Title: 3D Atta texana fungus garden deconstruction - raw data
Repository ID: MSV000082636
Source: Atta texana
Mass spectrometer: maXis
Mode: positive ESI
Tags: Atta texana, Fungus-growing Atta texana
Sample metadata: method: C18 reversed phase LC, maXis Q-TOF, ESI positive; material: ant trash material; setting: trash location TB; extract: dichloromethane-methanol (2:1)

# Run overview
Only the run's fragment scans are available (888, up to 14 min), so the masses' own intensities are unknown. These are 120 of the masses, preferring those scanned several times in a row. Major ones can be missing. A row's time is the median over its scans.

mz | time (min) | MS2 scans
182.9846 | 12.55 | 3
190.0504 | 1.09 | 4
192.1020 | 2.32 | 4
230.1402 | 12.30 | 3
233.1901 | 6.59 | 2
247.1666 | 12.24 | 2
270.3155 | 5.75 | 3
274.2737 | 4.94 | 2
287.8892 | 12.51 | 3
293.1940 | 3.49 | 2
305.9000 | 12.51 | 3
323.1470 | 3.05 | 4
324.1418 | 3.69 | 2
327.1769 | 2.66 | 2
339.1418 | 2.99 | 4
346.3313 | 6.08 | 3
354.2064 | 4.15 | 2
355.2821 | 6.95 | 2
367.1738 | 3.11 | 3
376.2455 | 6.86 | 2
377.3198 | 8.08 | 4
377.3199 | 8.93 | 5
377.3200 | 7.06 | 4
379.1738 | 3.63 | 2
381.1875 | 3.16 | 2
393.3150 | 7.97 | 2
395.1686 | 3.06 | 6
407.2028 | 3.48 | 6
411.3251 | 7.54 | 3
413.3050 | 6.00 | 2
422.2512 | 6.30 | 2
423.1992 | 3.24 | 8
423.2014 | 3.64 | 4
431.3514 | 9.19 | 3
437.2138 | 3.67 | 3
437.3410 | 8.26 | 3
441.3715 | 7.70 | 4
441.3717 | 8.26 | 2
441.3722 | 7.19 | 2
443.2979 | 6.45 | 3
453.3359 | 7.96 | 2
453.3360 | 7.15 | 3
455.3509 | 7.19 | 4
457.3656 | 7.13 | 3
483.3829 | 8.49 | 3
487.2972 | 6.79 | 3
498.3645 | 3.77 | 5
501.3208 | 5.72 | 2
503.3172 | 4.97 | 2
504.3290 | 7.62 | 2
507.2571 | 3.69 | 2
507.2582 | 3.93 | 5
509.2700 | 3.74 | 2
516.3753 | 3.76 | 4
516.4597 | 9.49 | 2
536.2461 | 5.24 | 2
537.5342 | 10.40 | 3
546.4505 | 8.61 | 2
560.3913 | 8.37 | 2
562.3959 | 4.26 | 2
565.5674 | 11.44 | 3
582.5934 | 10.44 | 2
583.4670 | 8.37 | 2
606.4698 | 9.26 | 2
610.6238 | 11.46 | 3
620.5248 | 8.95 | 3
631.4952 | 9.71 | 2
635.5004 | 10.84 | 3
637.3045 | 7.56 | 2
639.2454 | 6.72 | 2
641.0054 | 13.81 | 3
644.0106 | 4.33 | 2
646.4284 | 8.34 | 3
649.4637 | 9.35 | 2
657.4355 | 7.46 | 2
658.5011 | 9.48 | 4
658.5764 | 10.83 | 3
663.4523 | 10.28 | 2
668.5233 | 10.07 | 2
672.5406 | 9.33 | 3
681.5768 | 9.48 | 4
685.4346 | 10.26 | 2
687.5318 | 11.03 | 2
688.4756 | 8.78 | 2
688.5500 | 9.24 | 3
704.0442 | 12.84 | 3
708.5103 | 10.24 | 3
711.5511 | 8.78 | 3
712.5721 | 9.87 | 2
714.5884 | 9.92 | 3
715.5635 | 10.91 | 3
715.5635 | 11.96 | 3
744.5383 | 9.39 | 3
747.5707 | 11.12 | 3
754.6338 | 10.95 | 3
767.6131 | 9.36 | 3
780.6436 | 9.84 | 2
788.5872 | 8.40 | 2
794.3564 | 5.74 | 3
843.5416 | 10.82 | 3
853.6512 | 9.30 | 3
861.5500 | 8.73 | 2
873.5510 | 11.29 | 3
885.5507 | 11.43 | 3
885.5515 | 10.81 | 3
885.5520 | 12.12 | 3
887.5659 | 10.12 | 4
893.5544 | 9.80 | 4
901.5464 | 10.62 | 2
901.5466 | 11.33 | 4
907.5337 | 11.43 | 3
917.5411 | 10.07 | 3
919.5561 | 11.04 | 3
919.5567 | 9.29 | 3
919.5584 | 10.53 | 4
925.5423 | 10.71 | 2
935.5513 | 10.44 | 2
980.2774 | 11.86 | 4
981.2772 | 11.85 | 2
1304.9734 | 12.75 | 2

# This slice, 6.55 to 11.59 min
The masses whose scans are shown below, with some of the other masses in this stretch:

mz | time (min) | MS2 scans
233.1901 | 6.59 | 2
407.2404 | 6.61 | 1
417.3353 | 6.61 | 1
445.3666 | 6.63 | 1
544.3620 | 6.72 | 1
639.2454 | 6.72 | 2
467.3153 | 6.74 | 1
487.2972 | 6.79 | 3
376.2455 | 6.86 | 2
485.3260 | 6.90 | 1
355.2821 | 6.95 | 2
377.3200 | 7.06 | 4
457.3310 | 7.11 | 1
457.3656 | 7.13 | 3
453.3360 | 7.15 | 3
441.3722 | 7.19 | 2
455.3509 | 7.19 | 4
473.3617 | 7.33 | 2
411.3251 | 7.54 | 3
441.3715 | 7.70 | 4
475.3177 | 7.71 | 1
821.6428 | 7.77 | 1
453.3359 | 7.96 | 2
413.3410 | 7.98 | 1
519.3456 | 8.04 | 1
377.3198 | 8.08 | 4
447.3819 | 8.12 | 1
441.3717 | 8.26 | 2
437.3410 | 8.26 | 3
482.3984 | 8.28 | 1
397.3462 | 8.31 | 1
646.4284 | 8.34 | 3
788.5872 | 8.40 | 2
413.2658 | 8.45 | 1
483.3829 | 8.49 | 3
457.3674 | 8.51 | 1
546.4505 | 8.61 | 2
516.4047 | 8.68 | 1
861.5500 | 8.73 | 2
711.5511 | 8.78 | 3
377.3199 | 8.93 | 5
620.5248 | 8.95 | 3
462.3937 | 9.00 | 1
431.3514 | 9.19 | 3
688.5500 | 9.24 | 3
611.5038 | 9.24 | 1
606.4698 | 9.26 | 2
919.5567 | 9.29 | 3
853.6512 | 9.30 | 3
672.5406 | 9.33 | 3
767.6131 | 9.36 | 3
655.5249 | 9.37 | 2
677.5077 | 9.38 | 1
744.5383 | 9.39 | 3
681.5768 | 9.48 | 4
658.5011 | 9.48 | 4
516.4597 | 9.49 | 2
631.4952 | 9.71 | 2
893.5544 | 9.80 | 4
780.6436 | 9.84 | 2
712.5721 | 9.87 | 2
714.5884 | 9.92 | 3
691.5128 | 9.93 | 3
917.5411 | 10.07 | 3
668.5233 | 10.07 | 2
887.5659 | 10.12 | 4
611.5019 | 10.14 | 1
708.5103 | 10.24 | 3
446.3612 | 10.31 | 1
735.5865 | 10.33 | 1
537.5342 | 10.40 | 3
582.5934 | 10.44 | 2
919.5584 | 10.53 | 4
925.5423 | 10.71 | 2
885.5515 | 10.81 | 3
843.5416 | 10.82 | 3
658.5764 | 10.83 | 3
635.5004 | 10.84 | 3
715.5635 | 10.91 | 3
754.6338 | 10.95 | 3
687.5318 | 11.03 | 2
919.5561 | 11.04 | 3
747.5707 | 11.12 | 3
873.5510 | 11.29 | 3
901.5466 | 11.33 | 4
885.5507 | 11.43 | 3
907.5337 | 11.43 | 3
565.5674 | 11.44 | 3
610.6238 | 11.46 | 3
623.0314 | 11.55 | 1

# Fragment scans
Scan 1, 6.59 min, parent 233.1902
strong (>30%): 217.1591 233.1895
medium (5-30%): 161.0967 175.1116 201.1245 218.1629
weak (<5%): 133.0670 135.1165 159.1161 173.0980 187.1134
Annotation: C16H25O+; most likely C16H24O as [M+H]+. No structure assigned. A better scan would help confirm this.
Peak assignments:
- 135.1165 C10H15+
- 159.1161 C12H15+
- 161.0967 C11H13O+
- 175.1116 C12H15O+
- 217.1591 C15H21O+
- 233.1895 C16H25O+ (precursor)

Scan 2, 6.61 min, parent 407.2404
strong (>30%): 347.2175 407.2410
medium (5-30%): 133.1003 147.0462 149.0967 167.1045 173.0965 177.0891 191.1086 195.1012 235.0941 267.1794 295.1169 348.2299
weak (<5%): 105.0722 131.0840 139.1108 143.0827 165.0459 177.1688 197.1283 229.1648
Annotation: Tentative composition C21H36NaO6+.
Peak assignments:
- 133.1003 C10H13+
- 139.1108 C9H15O+
- 149.0967 C10H13O+
- 167.1045 C8H16NaO2+
- 173.0965 C12H13O+
- 177.0891 C9H14NaO2+
- 195.1012 C11H15O3+
- 235.0941 C11H16NaO4+
- 267.1794 C12H27O6+
- 347.2175 C19H32NaO4+
- 348.2299 C21H32O4+•
- 407.2410 C21H36NaO6+ (precursor)

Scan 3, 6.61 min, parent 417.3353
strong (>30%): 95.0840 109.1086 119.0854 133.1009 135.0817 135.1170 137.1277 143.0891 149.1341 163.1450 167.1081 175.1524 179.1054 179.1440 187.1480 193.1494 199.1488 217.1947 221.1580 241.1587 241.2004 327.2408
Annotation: Composition C27H45O3+; not identified further. Much of the strong signal is not assigned to this ion.

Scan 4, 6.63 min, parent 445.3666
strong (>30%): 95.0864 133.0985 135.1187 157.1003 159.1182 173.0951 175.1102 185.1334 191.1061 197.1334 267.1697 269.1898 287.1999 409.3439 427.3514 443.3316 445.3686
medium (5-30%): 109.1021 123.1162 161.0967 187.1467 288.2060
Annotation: Composition C29H49O3+; not identified further. A better scan would help confirm this.

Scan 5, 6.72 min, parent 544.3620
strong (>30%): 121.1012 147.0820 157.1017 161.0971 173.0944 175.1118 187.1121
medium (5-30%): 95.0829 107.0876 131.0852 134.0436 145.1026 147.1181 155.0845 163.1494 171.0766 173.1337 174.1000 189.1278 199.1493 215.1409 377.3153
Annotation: Fragments with one fitting formula: 157.1017 C12H13+, 131.0852 C10H11+, 121.1012 C9H13+. Formula: undetermined. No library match.

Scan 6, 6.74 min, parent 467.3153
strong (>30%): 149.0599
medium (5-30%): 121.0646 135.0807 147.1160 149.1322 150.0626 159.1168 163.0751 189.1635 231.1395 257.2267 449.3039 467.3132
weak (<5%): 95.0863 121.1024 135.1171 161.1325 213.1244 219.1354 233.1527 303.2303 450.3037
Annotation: Composition C30H43O4+; not identified further.
Peak assignments:
- 95.0863 C7H11+
- 121.0646 C8H9O+
- 135.0807 C9H11O+
- 135.1171 C10H15+
- 147.1160 C11H15+
- 149.0599 C9H9O2+
- 149.1322 C11H17+
- 159.1168 C12H15+
- 161.1325 C12H17+
- 163.0751 C10H11O2+
- 189.1635 C14H21+
- 233.1527 C15H21O2+
- 257.2267 C19H29+
- 303.2303 C20H31O2+
- 449.3039 C30H41O3+
- 467.3132 C30H43O4+ (precursor)

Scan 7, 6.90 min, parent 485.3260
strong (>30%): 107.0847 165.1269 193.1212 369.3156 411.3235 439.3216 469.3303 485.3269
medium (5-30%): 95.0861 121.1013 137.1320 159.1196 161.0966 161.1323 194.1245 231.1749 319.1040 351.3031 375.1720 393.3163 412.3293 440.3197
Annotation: Composition C30H45O5+; not identified further.
Peak assignments:
- 95.0861 C7H11+
- 107.0847 C8H11+
- 121.1013 C9H13+
- 137.1320 C10H17+
- 161.0966 C11H13O+
- 161.1323 C12H17+
- 165.1269 C11H17O+
- 193.1212 C12H17O2+
- 231.1749 C16H23O+
- 351.3031 C26H39+
- 369.3156 C26H41O+
- 393.3163 C28H41O+
- 411.3235 C28H43O2+
- 439.3216 C29H43O3+
- 485.3269 C30H45O5+ (precursor)

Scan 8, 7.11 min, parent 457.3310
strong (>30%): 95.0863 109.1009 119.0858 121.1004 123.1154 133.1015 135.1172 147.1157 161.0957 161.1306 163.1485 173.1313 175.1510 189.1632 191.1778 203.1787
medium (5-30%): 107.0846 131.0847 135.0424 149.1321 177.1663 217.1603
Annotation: Composition C29H45O4+; not identified further.
Peak assignments:
- 95.0863 C7H11+
- 107.0846 C8H11+
- 109.1009 C8H13+
- 119.0858 C9H11+
- 121.1004 C9H13+
- 131.0847 C10H11+
- 133.1015 C10H13+
- 135.1172 C10H15+
- 147.1157 C11H15+
- 149.1321 C11H17+
- 161.0957 C11H13O+
- 163.1485 C12H19+
- 173.1313 C13H17+
- 189.1632 C14H21+
- 203.1787 C15H23+

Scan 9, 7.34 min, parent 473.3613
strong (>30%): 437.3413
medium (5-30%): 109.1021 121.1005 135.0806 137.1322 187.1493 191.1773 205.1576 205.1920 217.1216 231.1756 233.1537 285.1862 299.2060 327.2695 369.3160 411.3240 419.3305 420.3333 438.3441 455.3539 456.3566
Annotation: C30H49O4+; most likely C30H48O4 as [M+H]+. No structure assigned.
Peak assignments:
- 109.1021 C8H13+
- 121.1005 C9H13+
- 135.0806 C9H11O+
- 137.1322 C10H17+
- 205.1576 C14H21O+
- 217.1216 C14H17O2+
- 233.1537 C15H21O2+
- 327.2695 C23H35O+
- 369.3160 C26H41O+
- 411.3240 C28H43O2+
- 419.3305 C30H43O+
- 437.3413 C30H45O2+
- 455.3539 C30H47O3+

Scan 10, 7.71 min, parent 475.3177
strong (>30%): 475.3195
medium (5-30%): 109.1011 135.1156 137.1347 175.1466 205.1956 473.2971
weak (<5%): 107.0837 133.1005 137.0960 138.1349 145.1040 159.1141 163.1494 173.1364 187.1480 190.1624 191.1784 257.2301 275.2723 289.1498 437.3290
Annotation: Composition C30H44NaO3+; not identified further. This ion alone may not settle the call.

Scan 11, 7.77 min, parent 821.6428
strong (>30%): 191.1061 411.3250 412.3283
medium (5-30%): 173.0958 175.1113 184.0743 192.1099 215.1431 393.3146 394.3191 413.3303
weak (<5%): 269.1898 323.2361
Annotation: Composition C56H85O4+; not identified further. Likely class: Steroids and steroid derivatives.
Peak assignments:
- 173.0958 C12H13O+
- 175.1113 C12H15O+
- 191.1061 C12H15O2+
- 215.1431 C15H19O+
- 393.3146 C28H41O+
- 411.3250 C28H43O2+

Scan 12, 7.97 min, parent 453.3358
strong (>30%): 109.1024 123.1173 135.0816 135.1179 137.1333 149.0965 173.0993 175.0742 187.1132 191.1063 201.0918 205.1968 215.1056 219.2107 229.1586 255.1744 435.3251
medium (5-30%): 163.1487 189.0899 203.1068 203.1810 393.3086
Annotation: C30H45O3+; most likely C30H44O3 as [M+H]+. No structure assigned.
Peak assignments:
- 123.1173 C9H15+
- 137.1333 C10H17+
- 149.0965 C10H13O+
- 163.1487 C12H19+
- 189.0899 C12H13O2+
- 191.1063 C12H15O2+
- 201.0918 C13H13O2+
- 203.1068 C13H15O2+
- 215.1056 C14H15O2+
- 219.2107 C16H27+
- 229.1586 C16H21O+
- 255.1744 C18H23O+
- 435.3251 C30H43O2+

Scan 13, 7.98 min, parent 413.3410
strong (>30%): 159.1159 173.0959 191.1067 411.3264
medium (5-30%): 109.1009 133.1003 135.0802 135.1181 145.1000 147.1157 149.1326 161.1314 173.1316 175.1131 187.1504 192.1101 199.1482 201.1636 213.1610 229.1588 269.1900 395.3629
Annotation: C28H45O2+; most likely C28H44O2 as [M+H]+. No structure assigned.
Candidates for C28H44O2 [M+H]+, with the chance of each:
- CC(C)C(C)CCC(C)C1CCC2C3=C(CCC21C)C1(C)CCC(O)CC1=CC3=O (in silico) (0.10)
- something else (0.90)
Peak assignments:
- 109.1009 C8H13+
- 133.1003 C10H13+
- 135.0802 C9H11O+
- 147.1157 C11H15+
- 149.1326 C11H17+
- 159.1159 C12H15+
- 161.1314 C12H17+
- 173.0959 C12H13O+
- 173.1316 C13H17+
- 191.1067 C12H15O2+
- 199.1482 C15H19+
- 201.1636 C15H21+
- 229.1588 C16H21O+
- 269.1900 C19H25O+

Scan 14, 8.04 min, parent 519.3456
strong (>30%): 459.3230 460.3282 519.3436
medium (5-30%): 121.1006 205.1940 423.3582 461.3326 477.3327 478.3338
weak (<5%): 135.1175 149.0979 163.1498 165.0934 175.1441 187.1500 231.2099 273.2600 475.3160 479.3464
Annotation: Tentative composition C32H48NaO4+. This ion alone may not settle the call.
Peak assignments:
- 121.1006 C9H13+
- 135.1175 C10H15+
- 205.1940 C15H25+
- 459.3230 C30H44NaO2+
- 477.3327 C30H46NaO3+
- 519.3436 C32H48NaO4+ (precursor)

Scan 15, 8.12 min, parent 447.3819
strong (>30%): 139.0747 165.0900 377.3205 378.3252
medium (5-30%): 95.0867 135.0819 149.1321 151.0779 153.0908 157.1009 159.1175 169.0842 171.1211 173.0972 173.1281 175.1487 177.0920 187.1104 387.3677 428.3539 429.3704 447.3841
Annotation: Tentative composition C29H51O3+.

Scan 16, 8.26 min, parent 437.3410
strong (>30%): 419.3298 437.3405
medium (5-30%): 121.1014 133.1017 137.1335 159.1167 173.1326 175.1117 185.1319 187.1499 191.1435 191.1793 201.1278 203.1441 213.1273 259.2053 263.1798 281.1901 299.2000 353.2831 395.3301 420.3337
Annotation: C30H45O2+; most likely C30H44O2 as [M+H]+. No structure assigned. Likely class: Prenol lipids.
Peak assignments:
- 121.1014 C9H13+
- 133.1017 C10H13+
- 159.1167 C12H15+
- 173.1326 C13H17+
- 175.1117 C12H15O+
- 185.1319 C14H17+
- 191.1435 C13H19O+
- 191.1793 C14H23+
- 201.1278 C14H17O+
- 213.1273 C15H17O+
- 259.2053 C18H27O+
- 263.1798 C20H23+
- 281.1901 C20H25O+
- 299.2000 C20H27O2+
- 353.2831 C25H37O+
- 395.3301 C28H43O+
- 419.3298 C30H43O+
- 437.3405 C30H45O2+ (precursor)

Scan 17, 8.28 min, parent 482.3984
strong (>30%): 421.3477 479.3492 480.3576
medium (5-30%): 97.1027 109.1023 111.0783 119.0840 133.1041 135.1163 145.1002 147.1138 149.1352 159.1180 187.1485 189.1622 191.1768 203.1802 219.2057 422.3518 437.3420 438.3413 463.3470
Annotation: Fragments with one fitting formula: 145.1002 C11H13+, 135.1163 C10H15+. Formula: undetermined. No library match.

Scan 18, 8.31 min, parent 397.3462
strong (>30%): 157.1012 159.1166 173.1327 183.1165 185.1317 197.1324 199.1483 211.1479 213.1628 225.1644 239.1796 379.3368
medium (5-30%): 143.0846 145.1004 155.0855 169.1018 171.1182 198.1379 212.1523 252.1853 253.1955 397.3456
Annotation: Composition C28H45O+; not identified further. Likely class: Steroids and steroid derivatives.
Peak assignments:
- 143.0846 C11H11+
- 145.1004 C11H13+
- 155.0855 C12H11+
- 157.1012 C12H13+
- 159.1166 C12H15+
- 169.1018 C13H13+
- 173.1327 C13H17+
- 183.1165 C14H15+
- 185.1317 C14H17+
- 197.1324 C15H17+
- 199.1483 C15H19+
- 211.1479 C16H19+
- 213.1628 C16H21+
- 225.1644 C17H21+
- 239.1796 C18H23+
- 253.1955 C19H25+
- 379.3368 C28H43+
- 397.3456 C28H45O+ (precursor)

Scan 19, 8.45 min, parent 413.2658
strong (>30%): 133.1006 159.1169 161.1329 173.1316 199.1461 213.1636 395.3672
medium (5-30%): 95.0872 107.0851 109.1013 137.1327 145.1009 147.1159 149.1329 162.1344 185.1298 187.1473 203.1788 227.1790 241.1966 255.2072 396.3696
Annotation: C24H38NaO4+; most likely C24H38O4 as [M+Na]+. No structure assigned.
Peak assignments:
- 107.0851 C8H11+
- 109.1013 C8H13+
- 133.1006 C10H13+
- 137.1327 C10H17+
- 145.1009 C11H13+
- 147.1159 C11H15+
- 149.1329 C11H17+
- 159.1169 C12H15+
- 161.1329 C12H17+
- 173.1316 C13H17+
- 187.1473 C14H19+
- 203.1788 C15H23+
- 213.1636 C16H21+
- 227.1790 C17H23+

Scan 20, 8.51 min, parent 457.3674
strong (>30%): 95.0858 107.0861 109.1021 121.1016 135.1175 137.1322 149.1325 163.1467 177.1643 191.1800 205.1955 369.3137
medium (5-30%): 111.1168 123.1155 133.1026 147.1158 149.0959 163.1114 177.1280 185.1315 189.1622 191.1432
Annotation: C30H49O3+; most likely C30H48O3 as [M+H]+. No structure assigned.
Peak assignments:
- 95.0858 C7H11+
- 107.0861 C8H11+
- 111.1168 C8H15+
- 121.1016 C9H13+
- 135.1175 C10H15+
- 137.1322 C10H17+
- 147.1158 C11H15+
- 149.0959 C10H13O+
- 149.1325 C11H17+
- 163.1114 C11H15O+
- 177.1280 C12H17O+
- 177.1643 C13H21+
- 185.1315 C14H17+
- 191.1432 C13H19O+
- 191.1800 C14H23+
- 205.1955 C15H25+
- 369.3137 C26H41O+

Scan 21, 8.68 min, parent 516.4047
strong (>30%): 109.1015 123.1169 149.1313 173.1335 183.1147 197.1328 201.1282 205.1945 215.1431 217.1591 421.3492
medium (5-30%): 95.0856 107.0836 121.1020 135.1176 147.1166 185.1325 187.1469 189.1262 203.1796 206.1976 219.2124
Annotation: C32H54NO4+; most likely C32H50O4 as [M+NH4]+. No structure assigned.
Peak assignments:
- 95.0856 C7H11+
- 109.1015 C8H13+
- 121.1020 C9H13+
- 123.1169 C9H15+
- 135.1176 C10H15+
- 147.1166 C11H15+
- 185.1325 C14H17+
- 197.1328 C15H17+
- 201.1282 C14H17O+
- 203.1796 C15H23+
- 205.1945 C15H25+
- 215.1431 C15H19O+
- 217.1591 C15H21O+

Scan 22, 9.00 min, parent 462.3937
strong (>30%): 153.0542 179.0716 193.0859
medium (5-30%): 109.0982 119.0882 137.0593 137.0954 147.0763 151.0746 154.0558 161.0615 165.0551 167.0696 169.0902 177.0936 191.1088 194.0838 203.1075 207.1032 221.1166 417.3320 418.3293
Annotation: Tentative composition C29H52NO3+.
Peak assignments:
- 137.0593 C8H9O2+
- 137.0954 C9H13O+
- 151.0746 C9H11O2+
- 153.0542 C8H9O3+
- 165.0551 C9H9O3+
- 167.0696 C9H11O3+
- 193.0859 C11H13O3+
- 203.1075 C13H15O2+
- 221.1166 C13H17O3+
- 418.3293 C26H44NO3+

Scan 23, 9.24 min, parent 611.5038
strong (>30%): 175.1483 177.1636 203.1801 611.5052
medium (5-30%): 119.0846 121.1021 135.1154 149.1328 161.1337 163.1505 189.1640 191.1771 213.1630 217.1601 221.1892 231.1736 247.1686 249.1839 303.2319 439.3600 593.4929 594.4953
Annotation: Composition C40H67O4+; not identified further.
Peak assignments:
- 119.0846 C9H11+
- 149.1328 C11H17+
- 175.1483 C13H19+
- 177.1636 C13H21+
- 189.1640 C14H21+
- 203.1801 C15H23+
- 213.1630 C16H21+
- 221.1892 C15H25O+
- 231.1736 C16H23O+
- 247.1686 C16H23O2+
- 249.1839 C16H25O2+
- 303.2319 C20H31O2+
- 593.4929 C40H65O3+
- 611.5052 C40H67O4+ (precursor)

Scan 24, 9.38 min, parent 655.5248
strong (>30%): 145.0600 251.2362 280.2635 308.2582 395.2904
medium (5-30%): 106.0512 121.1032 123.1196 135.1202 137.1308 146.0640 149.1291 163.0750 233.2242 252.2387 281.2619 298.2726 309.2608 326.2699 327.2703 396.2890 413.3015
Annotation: C37H71N2O7+; most likely C37H70N2O7 as [M+H]+. No structure assigned. Likely class: Carboxylic acids and derivatives.
Candidates for C37H70N2O7 [M+H]+, with the chance of each:
- CC(C)CCCCCCCCCCCC(=O)OC(CCCCCCCCCCCC(C)C)CC(=O)NCC(=O)NC(CO)C(=O)O (0.49)
- NAGlySer 15:0/17:0, CCCCCCCCCCCCCCC(=O)OC(CCCCCCCC)CCCCCCCC(=O)NCC(=O)NC(CO)C(=O)O (0.05)
- something else (0.46)
Peak assignments:
- 145.0600 C5H9N2O3+
- 149.1291 C6H17N2O2+
- 163.0750 C10H11O2+
- 251.2362 C17H31O+
- 280.2635 C18H34NO+
- 298.2726 C18H36NO2+
- 308.2582 C19H34NO2+
- 326.2699 C19H36NO3+
- 395.2904 C22H39N2O4+
- 413.3015 C22H41N2O5+

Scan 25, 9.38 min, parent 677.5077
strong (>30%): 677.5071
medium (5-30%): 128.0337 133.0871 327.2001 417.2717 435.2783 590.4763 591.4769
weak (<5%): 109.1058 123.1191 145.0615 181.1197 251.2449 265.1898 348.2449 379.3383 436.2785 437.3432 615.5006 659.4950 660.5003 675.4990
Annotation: Elutes with scan 24, and together they fit one molecule, C37H70N2O7, as [M+H]+ there and [M+Na]+ here. So this ion is probably C37H70N2NaO7+.
Candidates for C37H70N2O7 [M+Na]+, with the chance of each:
- CC(C)CCCCCCCCCCCC(=O)OC(CCCCCCCCCCCC(C)C)CC(=O)NCC(=O)NC(CO)C(=O)O (0.38)
- something else (0.62)
Peak assignments:
- 128.0337 C5H6NO3+
- 181.1197 C9H18NaO2+
- 251.2449 C14H32N2Na+
- 348.2449 C25H32O+•
- 417.2717 C22H38N2NaO4+
- 659.4950 C37H68N2NaO6+
- 677.5071 C37H70N2NaO7+ (precursor)

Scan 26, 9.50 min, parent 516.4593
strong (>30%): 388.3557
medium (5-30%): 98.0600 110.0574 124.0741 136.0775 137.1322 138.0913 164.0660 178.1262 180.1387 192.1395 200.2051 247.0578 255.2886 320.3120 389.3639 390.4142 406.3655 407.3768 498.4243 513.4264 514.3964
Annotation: Fragments with one fitting formula: 138.0913 C8H12NO+, 137.1322 C10H17+, 98.0600 C5H8NO+. Candidate ion formulas, none certain: C30H62NO5+, score 0.12. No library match.

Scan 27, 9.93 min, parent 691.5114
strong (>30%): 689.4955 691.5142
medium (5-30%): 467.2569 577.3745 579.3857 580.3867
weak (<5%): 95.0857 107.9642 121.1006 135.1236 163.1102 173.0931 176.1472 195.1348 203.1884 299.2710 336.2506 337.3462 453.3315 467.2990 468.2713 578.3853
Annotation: Fragments with one fitting formula: 121.1006 C9H13+, 95.0857 C7H11+. Formula: undetermined. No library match.

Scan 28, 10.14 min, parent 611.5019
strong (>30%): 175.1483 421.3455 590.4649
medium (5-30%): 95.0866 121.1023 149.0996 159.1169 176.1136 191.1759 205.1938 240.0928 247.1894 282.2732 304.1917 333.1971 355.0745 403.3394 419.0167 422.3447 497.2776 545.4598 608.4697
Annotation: Composition C40H67O4+; not identified further. Likely class: Prenol lipids.
Peak assignments:
- 159.1169 C12H15+
- 175.1483 C13H19+
- 247.1894 C13H27O4+
- 421.3455 C30H45O+

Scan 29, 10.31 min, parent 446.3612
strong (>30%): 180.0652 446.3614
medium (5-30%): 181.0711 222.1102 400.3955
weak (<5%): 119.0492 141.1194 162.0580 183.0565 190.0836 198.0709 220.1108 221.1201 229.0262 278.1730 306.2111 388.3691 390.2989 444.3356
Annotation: Tentative composition C28H48NO3+.
Peak assignments:
- 119.0492 C8H7O+
- 180.0652 C9H10NO3+
- 390.2989 C24H40NO3+
- 446.3614 C28H48NO3+ (precursor)

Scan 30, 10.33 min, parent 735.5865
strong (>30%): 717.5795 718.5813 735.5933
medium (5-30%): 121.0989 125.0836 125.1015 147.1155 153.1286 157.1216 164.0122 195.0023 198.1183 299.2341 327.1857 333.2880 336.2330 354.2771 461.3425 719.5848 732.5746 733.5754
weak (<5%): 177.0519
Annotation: Candidate ion formulas, none certain: C43H79N2O7+, score 0.92. The first would be C43H78N2O7 as [M+H]+. Assuming C43H79N2O7+: assigned product ions: 717.5795 C43H77N2O6+, 354.2771 C24H36NO+, 336.2330 C23H30NO+, 333.2880 C21H37N2O+, 327.1857 C23H23N2+, 299.2341 C16H31N2O3+, 157.1216 C9H17O2+. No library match.

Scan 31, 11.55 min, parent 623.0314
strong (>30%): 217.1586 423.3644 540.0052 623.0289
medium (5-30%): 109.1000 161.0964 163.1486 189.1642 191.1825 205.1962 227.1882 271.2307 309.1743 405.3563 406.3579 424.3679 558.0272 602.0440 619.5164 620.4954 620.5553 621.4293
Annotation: Fragments with one fitting formula: 163.1486 C12H19+. Formula: undetermined. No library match.

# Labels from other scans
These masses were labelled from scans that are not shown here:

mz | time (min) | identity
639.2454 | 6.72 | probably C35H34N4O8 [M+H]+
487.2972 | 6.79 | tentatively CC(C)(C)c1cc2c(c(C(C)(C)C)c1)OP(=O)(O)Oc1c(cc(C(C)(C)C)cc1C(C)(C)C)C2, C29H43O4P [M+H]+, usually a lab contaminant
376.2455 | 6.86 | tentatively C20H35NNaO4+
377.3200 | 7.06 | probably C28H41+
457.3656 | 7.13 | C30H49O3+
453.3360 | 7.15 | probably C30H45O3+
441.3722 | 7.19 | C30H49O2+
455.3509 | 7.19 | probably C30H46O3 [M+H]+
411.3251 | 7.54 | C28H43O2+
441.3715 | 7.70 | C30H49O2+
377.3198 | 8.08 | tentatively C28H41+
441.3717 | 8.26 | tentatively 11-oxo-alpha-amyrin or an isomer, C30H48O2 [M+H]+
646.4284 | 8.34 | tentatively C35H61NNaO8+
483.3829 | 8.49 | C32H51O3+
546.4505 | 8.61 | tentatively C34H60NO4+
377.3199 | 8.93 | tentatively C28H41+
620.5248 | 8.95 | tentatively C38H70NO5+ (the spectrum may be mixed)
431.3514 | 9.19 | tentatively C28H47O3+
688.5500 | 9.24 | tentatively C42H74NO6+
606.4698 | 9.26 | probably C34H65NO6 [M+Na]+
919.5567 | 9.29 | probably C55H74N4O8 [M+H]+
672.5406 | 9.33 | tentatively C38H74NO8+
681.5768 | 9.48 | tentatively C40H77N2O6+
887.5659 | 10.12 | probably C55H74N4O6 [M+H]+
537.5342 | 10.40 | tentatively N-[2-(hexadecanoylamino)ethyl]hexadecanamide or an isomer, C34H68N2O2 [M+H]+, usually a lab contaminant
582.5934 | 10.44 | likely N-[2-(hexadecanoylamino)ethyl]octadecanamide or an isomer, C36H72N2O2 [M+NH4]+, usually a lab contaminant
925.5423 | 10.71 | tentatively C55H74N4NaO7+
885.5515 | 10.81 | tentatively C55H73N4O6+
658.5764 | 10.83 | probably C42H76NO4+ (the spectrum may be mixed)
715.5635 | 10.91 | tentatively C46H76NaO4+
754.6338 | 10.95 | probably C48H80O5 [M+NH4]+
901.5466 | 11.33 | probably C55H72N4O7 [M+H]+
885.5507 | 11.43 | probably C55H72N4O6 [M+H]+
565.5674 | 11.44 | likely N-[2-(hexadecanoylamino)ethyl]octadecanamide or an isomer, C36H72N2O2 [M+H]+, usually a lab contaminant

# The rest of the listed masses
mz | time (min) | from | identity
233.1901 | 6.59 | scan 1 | probably C16H24O [M+H]+
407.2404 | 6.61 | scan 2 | tentatively C21H36NaO6+
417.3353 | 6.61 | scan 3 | probably C27H45O3+ (the spectrum may be mixed)
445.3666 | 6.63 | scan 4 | probably C29H49O3+
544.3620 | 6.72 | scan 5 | unknown
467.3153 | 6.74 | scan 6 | C30H43O4+
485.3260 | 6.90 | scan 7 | C30H45O5+
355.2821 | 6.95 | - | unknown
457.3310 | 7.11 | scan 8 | C29H45O4+
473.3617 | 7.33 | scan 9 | probably C30H48O4 [M+H]+
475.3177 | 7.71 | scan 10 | probably C30H44NaO3+
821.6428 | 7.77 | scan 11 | C56H85O4+
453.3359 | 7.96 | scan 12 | probably C30H44O3 [M+H]+
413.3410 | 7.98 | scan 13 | probably C28H44O2 [M+H]+
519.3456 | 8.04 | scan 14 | tentatively C32H48NaO4+
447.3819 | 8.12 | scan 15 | tentatively C29H51O3+
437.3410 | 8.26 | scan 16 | probably C30H44O2 [M+H]+
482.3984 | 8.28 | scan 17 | unknown
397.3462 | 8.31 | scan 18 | C28H45O+
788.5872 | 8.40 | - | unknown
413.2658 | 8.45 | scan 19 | probably C24H38O4 [M+Na]+
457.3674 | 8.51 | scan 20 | probably C30H48O3 [M+H]+
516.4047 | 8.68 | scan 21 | probably C32H50O4 [M+NH4]+
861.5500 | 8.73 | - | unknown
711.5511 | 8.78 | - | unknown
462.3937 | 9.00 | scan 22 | tentatively C29H52NO3+
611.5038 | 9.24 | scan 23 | C40H67O4+
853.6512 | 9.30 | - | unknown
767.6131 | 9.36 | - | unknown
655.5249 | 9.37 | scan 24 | probably C37H70N2O7 [M+H]+
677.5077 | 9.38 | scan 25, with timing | probably [M+Na]+ of the molecule that gives 655.5249 (C37H70N2O7)
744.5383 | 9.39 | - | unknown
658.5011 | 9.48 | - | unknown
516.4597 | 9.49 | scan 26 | unknown
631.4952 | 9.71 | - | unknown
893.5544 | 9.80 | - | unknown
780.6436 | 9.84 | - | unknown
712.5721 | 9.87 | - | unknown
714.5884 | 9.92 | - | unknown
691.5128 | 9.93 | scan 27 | unknown
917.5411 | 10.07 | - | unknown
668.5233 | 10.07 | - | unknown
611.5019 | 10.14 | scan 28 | C40H67O4+
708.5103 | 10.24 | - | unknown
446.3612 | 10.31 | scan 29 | tentatively C28H48NO3+
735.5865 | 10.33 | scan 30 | unknown
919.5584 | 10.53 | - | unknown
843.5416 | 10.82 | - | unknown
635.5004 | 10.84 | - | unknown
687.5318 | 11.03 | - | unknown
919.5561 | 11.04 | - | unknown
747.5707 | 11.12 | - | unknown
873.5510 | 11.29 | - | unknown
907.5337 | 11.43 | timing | probably [M+Na]+ of the molecule that gives 885.5507 (C55H72N4O6)
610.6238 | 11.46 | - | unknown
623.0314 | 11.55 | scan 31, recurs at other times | unknown (perhaps background, or a peak's tail)

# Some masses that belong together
- At 9.37 min, 2 masses probably come from one molecule, C37H70N2O7: 655.5249 [M+H]+ and 677.5077 [M+Na]+.
- At 11.43 min, 2 masses probably come from one molecule, C55H72N4O6: 885.5507 [M+H]+ and 907.5337 [M+Na]+.